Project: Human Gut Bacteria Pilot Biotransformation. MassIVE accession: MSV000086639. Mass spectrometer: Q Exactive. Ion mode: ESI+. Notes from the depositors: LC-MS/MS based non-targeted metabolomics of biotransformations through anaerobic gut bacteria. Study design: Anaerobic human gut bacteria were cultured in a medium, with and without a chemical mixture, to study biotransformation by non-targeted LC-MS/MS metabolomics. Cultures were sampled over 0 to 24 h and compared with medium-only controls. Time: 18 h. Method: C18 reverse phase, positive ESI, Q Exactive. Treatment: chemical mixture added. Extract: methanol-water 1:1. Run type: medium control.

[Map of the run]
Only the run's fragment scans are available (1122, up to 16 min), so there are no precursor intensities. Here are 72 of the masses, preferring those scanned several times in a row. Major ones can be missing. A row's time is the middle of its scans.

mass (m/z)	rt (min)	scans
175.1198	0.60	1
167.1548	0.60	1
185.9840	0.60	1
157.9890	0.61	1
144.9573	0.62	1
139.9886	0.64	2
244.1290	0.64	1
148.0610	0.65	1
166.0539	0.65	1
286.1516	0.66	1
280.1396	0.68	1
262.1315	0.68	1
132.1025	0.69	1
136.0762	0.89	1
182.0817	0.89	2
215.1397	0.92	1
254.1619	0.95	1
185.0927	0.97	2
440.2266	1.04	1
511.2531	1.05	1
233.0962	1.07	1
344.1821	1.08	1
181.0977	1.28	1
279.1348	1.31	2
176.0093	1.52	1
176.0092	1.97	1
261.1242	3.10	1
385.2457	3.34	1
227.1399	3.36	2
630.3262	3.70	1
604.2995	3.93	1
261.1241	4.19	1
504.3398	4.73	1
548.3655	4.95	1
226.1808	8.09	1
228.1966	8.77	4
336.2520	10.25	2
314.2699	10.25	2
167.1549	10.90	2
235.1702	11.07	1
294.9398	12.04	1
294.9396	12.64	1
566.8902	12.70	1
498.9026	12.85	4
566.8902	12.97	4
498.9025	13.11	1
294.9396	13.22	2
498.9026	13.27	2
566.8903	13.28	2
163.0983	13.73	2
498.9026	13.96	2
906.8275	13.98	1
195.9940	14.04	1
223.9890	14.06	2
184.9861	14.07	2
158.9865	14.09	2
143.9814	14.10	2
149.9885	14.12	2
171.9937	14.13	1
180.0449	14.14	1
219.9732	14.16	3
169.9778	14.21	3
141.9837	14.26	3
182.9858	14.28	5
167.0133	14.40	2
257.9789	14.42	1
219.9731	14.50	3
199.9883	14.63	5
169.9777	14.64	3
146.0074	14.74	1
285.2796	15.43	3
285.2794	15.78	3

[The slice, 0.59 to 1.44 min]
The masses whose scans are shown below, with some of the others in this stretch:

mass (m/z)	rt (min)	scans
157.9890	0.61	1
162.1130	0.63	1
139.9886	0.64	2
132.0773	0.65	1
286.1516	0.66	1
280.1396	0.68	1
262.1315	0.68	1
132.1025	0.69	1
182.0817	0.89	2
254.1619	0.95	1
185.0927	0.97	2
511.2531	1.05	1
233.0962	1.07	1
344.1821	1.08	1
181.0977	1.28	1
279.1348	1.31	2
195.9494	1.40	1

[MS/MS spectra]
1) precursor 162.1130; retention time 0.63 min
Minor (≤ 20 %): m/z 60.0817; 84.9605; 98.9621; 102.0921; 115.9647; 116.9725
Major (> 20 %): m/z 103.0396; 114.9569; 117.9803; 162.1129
The ion is C7H16NO3+.

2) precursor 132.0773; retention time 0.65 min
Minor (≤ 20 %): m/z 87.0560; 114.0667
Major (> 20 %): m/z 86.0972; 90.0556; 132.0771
[M+H]+ of C4H9N3O2, probably Creatine, CN(CC(=O)O)C(=N)N. Likely class: Carboxylic acids and derivatives.
Assigned peaks:
  m/z 90.0556 C3H8NO2+ (CH2N2 lost)
  m/z 132.0771 precursor
Possible structures for C4H9N3O2 [M+H]+ (probability):
  0.89 Creatine, CN(CC(=O)O)C(=N)N
  0.11 none of these

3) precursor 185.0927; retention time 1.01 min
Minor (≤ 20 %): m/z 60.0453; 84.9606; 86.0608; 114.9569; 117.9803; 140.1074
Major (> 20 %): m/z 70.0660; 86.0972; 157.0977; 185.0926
[M+H]+ of C8H12N2O3; a weak lead is O=C1NC(CO)C(=O)N2CCCC12 or something close to it.
Assigned peaks:
  m/z 60.0453 C2H6NO+
  m/z 70.0660 C4H8N+
  m/z 86.0608 C4H8NO+ (C4H5NO2 lost)
  m/z 86.0972 C5H12N+ (C3HNO3 lost)
  m/z 157.0977 C7H13N2O2+ (CO lost)
  m/z 185.0926 precursor

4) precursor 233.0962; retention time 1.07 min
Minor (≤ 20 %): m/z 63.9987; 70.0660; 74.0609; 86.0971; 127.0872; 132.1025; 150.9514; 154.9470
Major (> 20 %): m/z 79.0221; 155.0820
Likely formula C9H16N2O3S ([M+H]+, ion C9H17N2O3S+).
Assigned peaks:
  m/z 74.0609 C3H8NO+
  m/z 79.0221 C2H7OS+
  m/z 86.0971 C5H12N+
  m/z 132.1025 C6H14NO2+
  m/z 155.0820 C7H11N2O2+ (C2H6OS lost)

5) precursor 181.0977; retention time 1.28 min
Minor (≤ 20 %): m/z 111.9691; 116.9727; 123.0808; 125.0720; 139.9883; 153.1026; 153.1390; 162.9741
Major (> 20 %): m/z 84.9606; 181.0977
Ion formula probably C9H13N2O2+. The call may need more than this one scan.

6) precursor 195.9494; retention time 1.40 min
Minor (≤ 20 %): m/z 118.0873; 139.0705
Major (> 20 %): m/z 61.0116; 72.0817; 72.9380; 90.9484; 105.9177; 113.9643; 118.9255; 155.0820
Reads as inorganic or metal-containing ion.

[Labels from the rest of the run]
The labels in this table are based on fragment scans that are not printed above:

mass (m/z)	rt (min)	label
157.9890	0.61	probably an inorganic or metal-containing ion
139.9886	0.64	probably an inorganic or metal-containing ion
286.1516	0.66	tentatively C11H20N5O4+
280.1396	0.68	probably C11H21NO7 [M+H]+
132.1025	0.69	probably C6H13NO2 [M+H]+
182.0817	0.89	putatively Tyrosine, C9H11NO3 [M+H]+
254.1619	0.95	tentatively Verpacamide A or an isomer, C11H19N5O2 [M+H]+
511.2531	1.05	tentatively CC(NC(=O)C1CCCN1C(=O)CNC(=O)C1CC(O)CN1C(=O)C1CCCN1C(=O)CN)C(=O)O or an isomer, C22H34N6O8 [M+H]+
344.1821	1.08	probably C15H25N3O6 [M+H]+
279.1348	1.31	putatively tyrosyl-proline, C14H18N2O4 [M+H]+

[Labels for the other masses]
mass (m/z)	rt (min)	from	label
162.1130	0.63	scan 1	probably C7H16NO3+
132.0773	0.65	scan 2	likely Creatine, C4H9N3O2 [M+H]+
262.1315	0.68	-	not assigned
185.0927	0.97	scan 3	tentatively O=C1NC(CO)C(=O)N2CCCC12 or an isomer, C8H12N2O3 [M+H]+
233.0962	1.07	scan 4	probably C9H16N2O3S [M+H]+
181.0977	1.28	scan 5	tentatively C9H13N2O2+
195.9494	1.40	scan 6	probably an inorganic or metal-containing ion